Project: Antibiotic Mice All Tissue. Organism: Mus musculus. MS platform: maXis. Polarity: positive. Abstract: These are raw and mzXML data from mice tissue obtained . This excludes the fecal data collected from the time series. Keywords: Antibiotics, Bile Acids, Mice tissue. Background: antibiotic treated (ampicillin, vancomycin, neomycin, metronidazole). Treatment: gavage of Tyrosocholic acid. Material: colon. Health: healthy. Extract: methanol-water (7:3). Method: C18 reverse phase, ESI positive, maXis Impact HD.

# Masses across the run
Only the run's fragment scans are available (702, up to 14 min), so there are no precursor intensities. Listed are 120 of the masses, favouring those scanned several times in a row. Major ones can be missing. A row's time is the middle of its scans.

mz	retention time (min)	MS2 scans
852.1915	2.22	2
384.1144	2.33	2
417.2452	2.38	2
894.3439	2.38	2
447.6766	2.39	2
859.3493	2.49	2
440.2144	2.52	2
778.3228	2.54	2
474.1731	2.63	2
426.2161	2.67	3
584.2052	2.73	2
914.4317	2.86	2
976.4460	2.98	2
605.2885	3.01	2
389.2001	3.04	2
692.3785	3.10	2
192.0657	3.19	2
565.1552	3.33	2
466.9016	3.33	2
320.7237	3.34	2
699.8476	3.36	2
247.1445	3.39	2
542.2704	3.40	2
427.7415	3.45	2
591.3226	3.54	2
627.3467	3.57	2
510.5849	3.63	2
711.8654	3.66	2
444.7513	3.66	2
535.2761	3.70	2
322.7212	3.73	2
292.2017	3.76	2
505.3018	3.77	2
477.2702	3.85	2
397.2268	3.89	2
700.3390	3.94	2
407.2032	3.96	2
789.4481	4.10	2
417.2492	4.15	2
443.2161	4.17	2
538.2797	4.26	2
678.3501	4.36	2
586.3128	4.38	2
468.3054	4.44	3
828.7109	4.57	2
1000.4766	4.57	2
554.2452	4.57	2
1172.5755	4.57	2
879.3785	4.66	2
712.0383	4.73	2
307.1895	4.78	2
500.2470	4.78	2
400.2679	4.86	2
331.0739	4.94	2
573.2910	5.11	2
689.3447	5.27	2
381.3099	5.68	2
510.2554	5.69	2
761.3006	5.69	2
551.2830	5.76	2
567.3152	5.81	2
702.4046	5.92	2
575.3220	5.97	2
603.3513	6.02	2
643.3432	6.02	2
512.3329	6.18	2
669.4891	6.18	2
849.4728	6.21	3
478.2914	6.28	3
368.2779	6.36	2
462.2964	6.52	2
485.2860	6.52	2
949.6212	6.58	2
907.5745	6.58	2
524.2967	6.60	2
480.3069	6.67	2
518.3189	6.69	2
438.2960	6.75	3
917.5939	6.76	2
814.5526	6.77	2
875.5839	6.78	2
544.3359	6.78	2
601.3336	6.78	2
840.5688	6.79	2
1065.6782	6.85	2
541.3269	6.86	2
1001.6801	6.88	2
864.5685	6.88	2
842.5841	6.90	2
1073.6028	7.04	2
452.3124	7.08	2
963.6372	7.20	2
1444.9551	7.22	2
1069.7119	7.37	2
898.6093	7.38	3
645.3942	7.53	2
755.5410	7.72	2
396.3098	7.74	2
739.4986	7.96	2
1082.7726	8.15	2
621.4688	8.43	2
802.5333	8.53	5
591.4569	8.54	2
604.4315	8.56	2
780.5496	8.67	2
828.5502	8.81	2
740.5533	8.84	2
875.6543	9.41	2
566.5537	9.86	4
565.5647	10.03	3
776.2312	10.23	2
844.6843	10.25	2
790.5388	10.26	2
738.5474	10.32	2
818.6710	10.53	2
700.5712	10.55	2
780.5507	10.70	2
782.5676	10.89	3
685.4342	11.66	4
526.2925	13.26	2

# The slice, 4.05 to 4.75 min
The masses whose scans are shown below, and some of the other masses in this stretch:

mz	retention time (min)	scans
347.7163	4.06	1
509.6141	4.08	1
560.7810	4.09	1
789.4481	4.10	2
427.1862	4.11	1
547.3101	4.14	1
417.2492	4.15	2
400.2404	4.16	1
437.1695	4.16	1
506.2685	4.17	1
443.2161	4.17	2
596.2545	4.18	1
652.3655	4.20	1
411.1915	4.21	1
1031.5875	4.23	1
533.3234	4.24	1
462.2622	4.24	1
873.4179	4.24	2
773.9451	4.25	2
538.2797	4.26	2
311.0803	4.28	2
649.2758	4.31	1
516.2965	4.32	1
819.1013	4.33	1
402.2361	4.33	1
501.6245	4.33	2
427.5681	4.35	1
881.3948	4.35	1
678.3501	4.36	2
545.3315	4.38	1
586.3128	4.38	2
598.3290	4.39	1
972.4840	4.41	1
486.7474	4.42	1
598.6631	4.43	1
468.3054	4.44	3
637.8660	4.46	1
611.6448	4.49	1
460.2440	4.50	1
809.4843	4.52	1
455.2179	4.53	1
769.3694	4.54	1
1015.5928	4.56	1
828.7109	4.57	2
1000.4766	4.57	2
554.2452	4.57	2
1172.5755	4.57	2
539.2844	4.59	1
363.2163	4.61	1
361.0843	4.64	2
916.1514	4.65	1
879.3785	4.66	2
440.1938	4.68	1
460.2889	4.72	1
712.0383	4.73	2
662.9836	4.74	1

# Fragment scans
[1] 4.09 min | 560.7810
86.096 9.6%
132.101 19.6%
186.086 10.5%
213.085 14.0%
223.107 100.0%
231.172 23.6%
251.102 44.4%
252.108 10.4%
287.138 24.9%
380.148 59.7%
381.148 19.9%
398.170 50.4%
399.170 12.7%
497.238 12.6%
Small ions: 86.096 C5H12N+.

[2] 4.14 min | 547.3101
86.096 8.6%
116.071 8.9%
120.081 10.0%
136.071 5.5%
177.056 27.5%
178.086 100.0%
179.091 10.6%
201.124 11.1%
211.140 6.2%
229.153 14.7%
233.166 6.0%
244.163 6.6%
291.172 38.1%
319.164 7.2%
Likely formula C28H42N4O7 ([M+H]+, ion C28H43N4O7+). Confidence 0.73.
Peak formulas, by exact mass:
  86.096 C5H12N+
  116.071 C5H10NO2+
  120.081 C8H10N+
  136.071 C3H10N3O3+
  178.086 C10H12NO2+
  201.124 C9H17N2O3+
  211.140 C6H19N4O4+
  229.153 C11H21N2O3+
  233.166 C14H21N2O+
  244.163 C11H22N3O3+
  319.164 C17H23N2O4+

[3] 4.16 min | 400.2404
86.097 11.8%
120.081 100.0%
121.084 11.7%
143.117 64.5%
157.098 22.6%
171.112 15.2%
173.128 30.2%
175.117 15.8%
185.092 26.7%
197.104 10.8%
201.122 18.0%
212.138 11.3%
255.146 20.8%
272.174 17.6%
Small ions: 120.081 C8H10N+, 86.097 C5H12N+. Commonly read as 120.081 (phenylalanine immonium), though other structures fit.

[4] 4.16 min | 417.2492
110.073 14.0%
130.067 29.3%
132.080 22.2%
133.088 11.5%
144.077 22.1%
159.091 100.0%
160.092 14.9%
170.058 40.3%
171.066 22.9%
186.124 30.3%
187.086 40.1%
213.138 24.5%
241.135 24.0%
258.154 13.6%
Tentatively CC(C)CC(NC(=O)C(NC(=O)C(N)Cc1c[nH]c2ccccc12)C(C)C)C(=O)O or a related isomer (C22H32N4O4, [M+H]+). Confidence 0.52.
Peak formulas, by exact mass:
  132.080 C9H10N+
  144.077 C5H10N3O2+
  159.091 C10H11N2+
  186.124 C8H16N3O2+
  187.086 C11H11N2O+
  213.138 C14H17N2+
  241.135 C15H17N2O+
Candidates for C22H32N4O4 [M+H]+, with the chance of each:
  CC(C)CC(NC(=O)C(NC(=O)C(N)Cc1c[nH]c2ccccc12)C(C)C)C(=O)O, p=24%
  CCC(C)C(NC(=O)C(NC(=O)C(N)Cc1c[nH]c2ccccc12)C(C)C)C(=O)O, p=7%
  not listed, p=69%

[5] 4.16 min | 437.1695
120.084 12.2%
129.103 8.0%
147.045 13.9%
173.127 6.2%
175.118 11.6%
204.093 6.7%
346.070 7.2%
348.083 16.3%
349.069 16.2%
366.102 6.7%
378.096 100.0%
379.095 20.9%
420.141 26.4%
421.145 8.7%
Mass differences fit NH3 to 420.141, C3H9N to 378.096. Small ions: 129.103 C6H13N2O+. Ranked ion formulas (unconfirmed): C16H29N4O8S+ 0.28.

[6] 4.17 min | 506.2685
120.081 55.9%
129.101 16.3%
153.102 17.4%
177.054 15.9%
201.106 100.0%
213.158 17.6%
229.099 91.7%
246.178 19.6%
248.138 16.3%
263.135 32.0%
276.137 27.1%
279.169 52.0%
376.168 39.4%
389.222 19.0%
Tentative composition C27H40NO8+. The call may need more than this one scan. Confidence 0.53.
Peak formulas, by exact mass:
  120.081 C8H10N+
  177.054 C10H9O3+
  229.099 C18H13+
  276.137 C19H18NO+

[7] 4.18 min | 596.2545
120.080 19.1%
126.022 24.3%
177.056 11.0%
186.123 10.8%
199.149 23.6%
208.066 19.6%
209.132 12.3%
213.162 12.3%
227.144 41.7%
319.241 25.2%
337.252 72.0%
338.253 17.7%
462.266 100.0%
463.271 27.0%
Tentatively 3-Sulfocholyltaurine, CC(CCC(=O)NCCS(=O)(=O)O)C1CCC2C3C(O)CC4CC(OS(=O)(=O)O)CCC4(C)C3CC(O)C12C or a related isomer (C26H45NO10S2, [M+H]+). Confidence 0.52. Class: Steroids and steroid derivatives.
Peak formulas, by exact mass:
  120.080 C8H10N+
  126.022 C2H8NO3S+
  177.056 C7H13O3S+
  209.132 C16H17+
  213.162 C16H21+
  227.144 C16H19O+
  319.241 C24H31+
  337.252 C24H33O+
Candidates for C26H45NO10S2 [M+H]+, with the chance of each:
  3-Sulfocholyltaurine, CC(CCC(=O)NCCS(=O)(=O)O)C1CCC2C3C(O)CC4CC(OS(=O)(=O)O)CCC4(C)C3CC(O)C12C, p=40%
  CC(CCC(=O)NCCS(=O)(=O)O)C1CCC2C3C(OS(=O)(=O)O)CC4CC(O)CCC4(C)C3CC(O)C12C, p=13%
  CC(CCC(=O)NCCS(=O)(=O)O)C1CCC2C3C(OS(=O)(=O)O)C(O)C4CC(O)CCC4(C)C3CCC12C, p=6%
  not listed, p=41%

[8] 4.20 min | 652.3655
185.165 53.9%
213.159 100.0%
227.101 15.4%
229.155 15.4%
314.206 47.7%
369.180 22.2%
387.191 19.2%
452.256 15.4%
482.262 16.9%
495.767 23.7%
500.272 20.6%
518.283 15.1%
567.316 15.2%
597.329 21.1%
Tentative composition C32H51N4O10+. The selected precursor is its M+1 isotope peak. Confidence 0.57.

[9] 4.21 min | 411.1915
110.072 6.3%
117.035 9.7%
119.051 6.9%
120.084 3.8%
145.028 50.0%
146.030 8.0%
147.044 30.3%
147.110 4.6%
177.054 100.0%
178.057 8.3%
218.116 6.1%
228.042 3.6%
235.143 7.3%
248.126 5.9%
Likely COc1cc(C=CC(=O)NCCCCNC(=O)C=Cc2ccc(O)cc2)ccc1O (C23H26N2O5, [M+H]+). Confidence 0.76. Class: Cinnamic acids and derivatives.
Peak formulas, by exact mass:
  117.035 C8H5O+
  145.028 C9H5O2+
  147.044 C9H7O2+ coumaroyl acylium
  177.054 C10H9O3+ feruloyl acylium
  218.116 C13H16NO2+ from *CCCCNC(=O)C=Cc1ccc(O)cc1
  235.143 C13H19N2O2+ from *NCCCCNC(=O)C=Cc1ccc(O)cc1
  248.126 C14H18NO3+ from *CCCCNC(=O)C=Cc1ccc(O)c(OC)c1
Candidates for C23H26N2O5 [M+H]+, with the chance of each:
  COc1cc(C=CC(=O)NCCCCNC(=O)C=Cc2ccc(O)cc2)ccc1O, p=76%
  not listed, p=24%

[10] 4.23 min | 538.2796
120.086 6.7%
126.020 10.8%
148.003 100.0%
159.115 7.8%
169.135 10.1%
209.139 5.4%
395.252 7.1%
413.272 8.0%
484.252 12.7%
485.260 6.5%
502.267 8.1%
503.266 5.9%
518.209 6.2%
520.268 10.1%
Likely formula C26H45NO7S ([M+Na]+, ion C26H45NNaO7S+). Confidence 0.98. Class: Steroids and steroid derivatives.
Peak formulas, by exact mass:
  126.020 C2H8NO3S+
  209.139 C9H21O5+
  485.260 C25H41O7S+ loss of CH4NNa
  520.268 C26H43NNaO6S+ loss of H2O
Candidates for C26H45NO7S [M+Na]+, with the chance of each:
  taurohyocholic acid, CC(CCC(=O)NCCS(=O)(=O)O)C1CCC2C3C(O)C(O)C4CC(O)CCC4(C)C3CCC12C, p=10%
  CC(CCC(=O)NCCS(=O)(=O)O)C1CCC2C3(O)CCC4CC(O)CCC4(C)C3CC(O)C12C, p=4%
  not listed, p=86%

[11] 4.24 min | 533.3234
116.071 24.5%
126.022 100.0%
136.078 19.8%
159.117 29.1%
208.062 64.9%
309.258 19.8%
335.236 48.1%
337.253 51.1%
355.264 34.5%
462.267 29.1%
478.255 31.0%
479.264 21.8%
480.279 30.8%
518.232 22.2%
Appears at about the same time as scan 10, and the two masses fit one molecule, C26H45NO7S, as [M+Na]+ there and [M+NH4]+ here. Likely taurohyocholic acid, CC(CCC(=O)NCCS(=O)(=O)O)C1CCC2C3C(O)C(O)C4CC(O)CCC4(C)C3CCC12C or a close isomer (C26H45NO7S, [M+NH4]+). Confidence 0.74. Class: Steroids and steroid derivatives.
Peak formulas, by exact mass:
  116.071 C5H10NO2+
  126.022 C2H8NO3S+
  136.078 C5H14NOS+
  159.117 C12H15+
  208.062 C7H14NO4S+
  462.267 C26H40NO4S+
  480.279 C26H42NO5S+ loss of 2 H2O + NH3
Candidates for C26H45NO7S [M+NH4]+, with the chance of each:
  taurohyocholic acid, CC(CCC(=O)NCCS(=O)(=O)O)C1CCC2C3C(O)C(O)C4CC(O)CCC4(C)C3CCC12C, p=26%
  CC(CCC(=O)NCCS(=O)(=O)O)C1CCC2C3(O)CCC4CC(O)CCC4(C)C3CC(O)C12C, p=11%
  CC(CCC(=O)NCCS(=O)(=O)O)C1CCC2C3C(O)CC4CC(O)CCC4(C)C3(O)CCC12C, p=6%
  Taurocholic acid, CC(CCC(=O)NCCS(=O)(=O)O)C1CCC2C3C(O)CC4CC(O)CCC4(C)C3CC(O)C12C, p=4%
  not listed, p=53%

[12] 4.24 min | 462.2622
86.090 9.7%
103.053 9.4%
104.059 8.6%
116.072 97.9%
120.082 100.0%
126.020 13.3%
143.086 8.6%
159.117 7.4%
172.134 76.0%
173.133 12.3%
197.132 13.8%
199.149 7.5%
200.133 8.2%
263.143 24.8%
Small ions: 172.134 C9H18NO2+, 159.117 C12H15+, 143.086 C11H11+, 116.072 C5H10NO2+.

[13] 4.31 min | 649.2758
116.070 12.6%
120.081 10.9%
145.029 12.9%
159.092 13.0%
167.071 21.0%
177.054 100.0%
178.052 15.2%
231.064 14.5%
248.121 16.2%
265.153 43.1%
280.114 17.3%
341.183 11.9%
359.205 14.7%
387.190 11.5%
Likely formula C35H40N2O10 ([M+H]+, ion C35H41N2O10+). This scan alone may not settle the call. Confidence 0.73.
Peak formulas, by exact mass:
  116.070 C5H10NO2+
  120.081 C8H10N+
  145.029 C9H5O2+
  159.092 C10H11N2+
  167.071 C9H11O3+
  177.054 C10H9O3+
  231.064 C13H11O4+
  265.153 C14H21N2O3+
  341.183 C20H25N2O3+
  387.190 C21H27N2O5+

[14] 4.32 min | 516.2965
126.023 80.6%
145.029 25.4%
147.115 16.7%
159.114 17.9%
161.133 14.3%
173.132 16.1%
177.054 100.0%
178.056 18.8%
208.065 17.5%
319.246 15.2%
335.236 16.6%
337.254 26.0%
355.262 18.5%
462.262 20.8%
Appears at about the same time as scan 11, and the two masses fit one molecule, C26H45NO7S, as [M+NH4]+ there and [M+H]+ here. Likely taurohyocholic acid, CC(CCC(=O)NCCS(=O)(=O)O)C1CCC2C3C(O)C(O)C4CC(O)CCC4(C)C3CCC12C or a close isomer (C26H45NO7S, [M+H]+). Confidence 0.77. Class: Steroids and steroid derivatives.
Peak formulas, by exact mass:
  126.023 C2H8NO3S+
  145.029 C9H5O2+
  147.115 C11H15+
  161.133 C12H17+
  173.132 C13H17+
  177.054 C10H9O3+
  208.065 C7H14NO4S+
  335.236 C24H31O+
  355.262 C24H35O2+
Candidates for C26H45NO7S [M+H]+, with the chance of each:
  taurohyocholic acid, CC(CCC(=O)NCCS(=O)(=O)O)C1CCC2C3C(O)C(O)C4CC(O)CCC4(C)C3CCC12C, p=34%
  CC(CCC(=O)NCCS(=O)(=O)O)C1CCC2C3(O)CCC4CC(O)CCC4(C)C3CC(O)C12C, p=15%
  not listed, p=51%

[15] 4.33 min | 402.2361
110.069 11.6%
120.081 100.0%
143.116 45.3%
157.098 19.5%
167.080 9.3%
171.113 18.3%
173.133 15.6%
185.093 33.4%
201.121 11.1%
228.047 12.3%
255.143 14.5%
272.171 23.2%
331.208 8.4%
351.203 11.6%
Small ions: 120.081 C8H10N+. Commonly read as 120.081 (phenylalanine immonium), though other structures fit.

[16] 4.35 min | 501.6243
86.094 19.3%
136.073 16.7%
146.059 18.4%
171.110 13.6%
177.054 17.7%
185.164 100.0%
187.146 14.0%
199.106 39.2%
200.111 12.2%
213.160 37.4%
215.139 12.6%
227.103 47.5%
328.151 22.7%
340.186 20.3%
No confident match or formula.

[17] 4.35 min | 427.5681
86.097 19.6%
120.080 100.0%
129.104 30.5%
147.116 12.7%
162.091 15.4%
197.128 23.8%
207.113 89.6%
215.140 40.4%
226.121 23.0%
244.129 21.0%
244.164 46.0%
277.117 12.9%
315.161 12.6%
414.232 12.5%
Small ions: 86.097 C5H12N+. Commonly read as 86.097 (leucine or isoleucine immonium), though other structures fit.

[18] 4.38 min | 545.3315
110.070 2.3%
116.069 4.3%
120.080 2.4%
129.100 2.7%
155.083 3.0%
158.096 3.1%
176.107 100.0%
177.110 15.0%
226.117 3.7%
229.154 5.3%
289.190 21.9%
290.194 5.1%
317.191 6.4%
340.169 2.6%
Likely formula C29H44N4O6 ([M+H]+, ion C29H45N4O6+). Confidence 0.76.
Peak formulas, by exact mass:
  176.107 C11H14NO+
  229.154 C11H21N2O3+
  289.190 C17H25N2O2+

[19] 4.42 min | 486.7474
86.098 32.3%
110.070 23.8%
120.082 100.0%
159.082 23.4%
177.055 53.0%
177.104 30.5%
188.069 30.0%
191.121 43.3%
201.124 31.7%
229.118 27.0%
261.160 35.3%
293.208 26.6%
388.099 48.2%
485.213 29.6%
Not annotated.

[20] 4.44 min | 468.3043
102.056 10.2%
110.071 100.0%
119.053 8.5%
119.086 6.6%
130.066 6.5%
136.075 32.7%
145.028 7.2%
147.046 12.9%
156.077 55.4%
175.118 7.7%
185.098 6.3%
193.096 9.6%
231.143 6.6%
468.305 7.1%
Likely formula C24H41N3O6 ([M+H]+, ion C24H42N3O6+). This scan alone may not settle the call. Confidence 0.74.
Peak formulas, by exact mass:
  102.056 C4H8NO2+
  110.071 C5H8N3+
  119.086 C9H11+
  130.066 C9H8N+
  136.075 C8H10NO+
  145.028 C9H5O2+
  156.077 C6H10N3O2+
  193.096 C10H13N2O2+
  468.305 C24H42N3O6+ (precursor)
Candidates for C24H41N3O6 [M+H]+, with the chance of each:
  CCCCCCCCC1OOC(CCCCCCCC(=O)NC(Cc2cnc[nH]2)C(=O)O)O1 (in silico), p=11%
  not listed, p=89%

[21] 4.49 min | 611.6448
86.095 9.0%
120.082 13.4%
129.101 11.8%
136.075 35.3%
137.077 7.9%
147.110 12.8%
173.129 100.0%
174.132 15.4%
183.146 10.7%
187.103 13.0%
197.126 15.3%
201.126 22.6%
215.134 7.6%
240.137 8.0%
Small ions: 86.095 C5H12N+. Ranked ion formulas (unconfirmed): C39H83N2O2+ 0.10.

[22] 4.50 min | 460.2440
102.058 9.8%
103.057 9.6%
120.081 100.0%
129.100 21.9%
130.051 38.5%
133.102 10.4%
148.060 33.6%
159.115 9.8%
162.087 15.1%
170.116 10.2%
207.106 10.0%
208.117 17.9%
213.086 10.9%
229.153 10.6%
Likely formula C24H33N3O6 ([M+H]+, ion C24H34N3O6+). This scan alone may not settle the call. Confidence 0.88.
Peak formulas, by exact mass:
  120.081 C8H10N+
  130.051 C5H8NO3+
  133.102 C10H13+
  148.060 C5H10NO4+
  159.115 C12H15+
  162.087 C5H12N3O3+
  170.116 C9H16NO2+
  208.117 C8H18NO5+
  213.086 C9H13N2O4+
  229.153 C11H21N2O3+

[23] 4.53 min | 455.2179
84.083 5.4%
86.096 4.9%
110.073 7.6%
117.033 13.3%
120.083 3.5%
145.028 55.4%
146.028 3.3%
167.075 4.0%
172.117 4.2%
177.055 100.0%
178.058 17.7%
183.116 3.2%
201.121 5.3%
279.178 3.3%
Likely formula C25H30N2O6 ([M+H]+, ion C25H31N2O6+). This scan alone may not settle the call. Confidence 0.72.
Peak formulas, by exact mass:
  86.096 C5H12N+
  117.033 C8H5O+
  145.028 C9H5O2+
  177.055 C10H9O3+
Candidates for C25H30N2O6 [M+H]+, with the chance of each:
  COc1cc(C=CC(=O)CC(=O)C=Cc2ccc(OCCN)c(OC)c2)ccc1OCCN, p=7%
  COc1cc(C=CC(=O)N(C)CCCN(C)C(=O)C=Cc2ccc(O)c(OC)c2)ccc1O, p=3%
  not listed, p=90%

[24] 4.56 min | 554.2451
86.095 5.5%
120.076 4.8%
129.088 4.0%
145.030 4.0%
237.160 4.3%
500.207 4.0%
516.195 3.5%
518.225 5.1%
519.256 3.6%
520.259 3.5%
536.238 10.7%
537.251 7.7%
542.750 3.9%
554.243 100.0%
Mass differences fit H2O to 536.238, H2S to 520.259, 2 H2O to 518.225. Small ions: 86.095 C5H12N+. Commonly read as 86.095 (leucine or isoleucine immonium), though other structures fit.

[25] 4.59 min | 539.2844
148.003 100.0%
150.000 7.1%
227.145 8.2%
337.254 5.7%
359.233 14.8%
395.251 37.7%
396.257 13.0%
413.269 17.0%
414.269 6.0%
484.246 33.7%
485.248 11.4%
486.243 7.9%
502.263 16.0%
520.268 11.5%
Likely Taurocholic acid, CC(CCC(=O)NCCS(=O)(=O)O)C1CCC2C3C(O)CC4CC(O)CCC4(C)C3CC(O)C12C or a close isomer (C26H45NO7S, [M+Na]+). The selected precursor is its M+1 isotope peak. Confidence 0.76.

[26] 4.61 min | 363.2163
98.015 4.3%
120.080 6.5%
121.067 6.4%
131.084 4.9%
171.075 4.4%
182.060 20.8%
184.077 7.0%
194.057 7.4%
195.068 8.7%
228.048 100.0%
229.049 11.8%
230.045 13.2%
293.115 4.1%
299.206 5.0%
Tentative composition C21H31O5+. This scan alone may not settle the call. Much of the strong signal is not assigned to this ion.

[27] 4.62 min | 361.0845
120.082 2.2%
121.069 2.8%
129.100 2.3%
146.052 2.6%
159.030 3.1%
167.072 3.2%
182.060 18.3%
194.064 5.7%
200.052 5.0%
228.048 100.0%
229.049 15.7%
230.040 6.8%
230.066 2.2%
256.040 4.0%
Likely formula C17H16N2O5S ([M+H]+, ion C17H17N2O5S+). Confidence 0.77.
Peak formulas, by exact mass:
  182.060 C12H8NO+
  194.064 C10H12NOS+
  200.052 C12H10NS+
  228.048 C13H10NOS+

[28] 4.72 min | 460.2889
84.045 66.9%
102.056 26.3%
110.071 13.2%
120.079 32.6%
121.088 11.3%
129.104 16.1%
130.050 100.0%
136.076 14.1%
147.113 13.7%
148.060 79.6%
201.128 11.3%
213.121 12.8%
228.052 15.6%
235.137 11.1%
Tentative composition C23H42NO8+. This scan alone may not settle the call. Confidence 0.75.
Peak formulas, by exact mass:
  84.045 C4H6NO+
  102.056 C4H8NO2+
  130.050 C5H8NO3+
  136.076 C8H10NO+
  148.060 C5H10NO4+
  201.128 C14H17O+
  228.052 C9H10NO6+

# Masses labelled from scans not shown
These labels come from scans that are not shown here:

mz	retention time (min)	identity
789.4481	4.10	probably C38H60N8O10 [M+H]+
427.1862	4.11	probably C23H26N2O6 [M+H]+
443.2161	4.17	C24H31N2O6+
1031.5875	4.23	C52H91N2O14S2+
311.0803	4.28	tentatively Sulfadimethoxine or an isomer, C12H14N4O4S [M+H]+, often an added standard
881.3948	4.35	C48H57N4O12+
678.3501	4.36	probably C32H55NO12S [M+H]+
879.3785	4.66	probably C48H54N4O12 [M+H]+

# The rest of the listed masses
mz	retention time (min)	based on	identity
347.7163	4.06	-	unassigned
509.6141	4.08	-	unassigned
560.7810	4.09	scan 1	unassigned
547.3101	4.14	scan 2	probably C28H42N4O7 [M+H]+
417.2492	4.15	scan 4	tentatively CC(C)CC(NC(=O)C(NC(=O)C(N)Cc1c[nH]c2ccccc12)C(C)C)C(=O)O or an isomer, C22H32N4O4 [M+H]+
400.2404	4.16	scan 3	unassigned
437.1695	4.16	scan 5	unassigned
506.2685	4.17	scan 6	tentatively C27H40NO8+
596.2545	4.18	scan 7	tentatively 3-Sulfocholyltaurine or an isomer, C26H45NO10S2 [M+H]+
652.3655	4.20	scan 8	perhaps an isotope peak of C32H51N4O10+
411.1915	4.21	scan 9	likely COc1cc(C=CC(=O)NCCCCNC(=O)C=Cc2ccc(O)cc2)ccc1O, C23H26N2O5 [M+H]+
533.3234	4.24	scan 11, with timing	probably [M+NH4]+ of the molecule that gives 516.2965 (likely taurohyocholic acid or an isomer)
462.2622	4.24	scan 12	unassigned
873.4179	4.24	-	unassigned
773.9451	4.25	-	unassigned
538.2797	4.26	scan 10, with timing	probably [M+Na]+ of the molecule that gives 516.2965 (likely taurohyocholic acid or an isomer)
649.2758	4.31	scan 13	probably C35H40N2O10 [M+H]+
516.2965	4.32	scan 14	likely taurohyocholic acid or an isomer, C26H45NO7S [M+H]+
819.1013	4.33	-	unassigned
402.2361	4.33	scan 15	unassigned
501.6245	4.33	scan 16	unassigned
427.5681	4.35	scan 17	unassigned
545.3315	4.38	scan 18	probably C29H44N4O6 [M+H]+
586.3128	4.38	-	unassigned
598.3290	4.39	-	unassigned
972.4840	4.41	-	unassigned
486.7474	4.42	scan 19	unassigned
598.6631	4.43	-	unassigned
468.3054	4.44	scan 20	probably C24H41N3O6 [M+H]+
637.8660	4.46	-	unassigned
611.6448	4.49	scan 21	unassigned
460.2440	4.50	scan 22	probably C24H33N3O6 [M+H]+
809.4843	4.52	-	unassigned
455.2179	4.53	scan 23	probably C25H30N2O6 [M+H]+
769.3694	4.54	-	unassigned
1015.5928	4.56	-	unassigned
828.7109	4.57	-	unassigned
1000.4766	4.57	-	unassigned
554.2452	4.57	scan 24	unassigned
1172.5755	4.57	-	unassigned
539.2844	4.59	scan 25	perhaps an isotope peak of C26H45NNaO7S+
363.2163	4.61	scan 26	tentatively C21H31O5+ (the spectrum may be mixed)
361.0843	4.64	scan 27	probably C17H16N2O5S [M+H]+
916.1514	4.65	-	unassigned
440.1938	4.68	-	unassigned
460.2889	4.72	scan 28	tentatively C23H42NO8+
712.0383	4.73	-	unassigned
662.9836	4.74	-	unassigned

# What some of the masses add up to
- At 4.32 min, 3 masses probably come from one molecule, likely taurohyocholic acid or an isomer (C26H45NO7S): 516.2965 [M+H]+, 538.2797 [M+Na]+ and 533.3234 [M+NH4]+.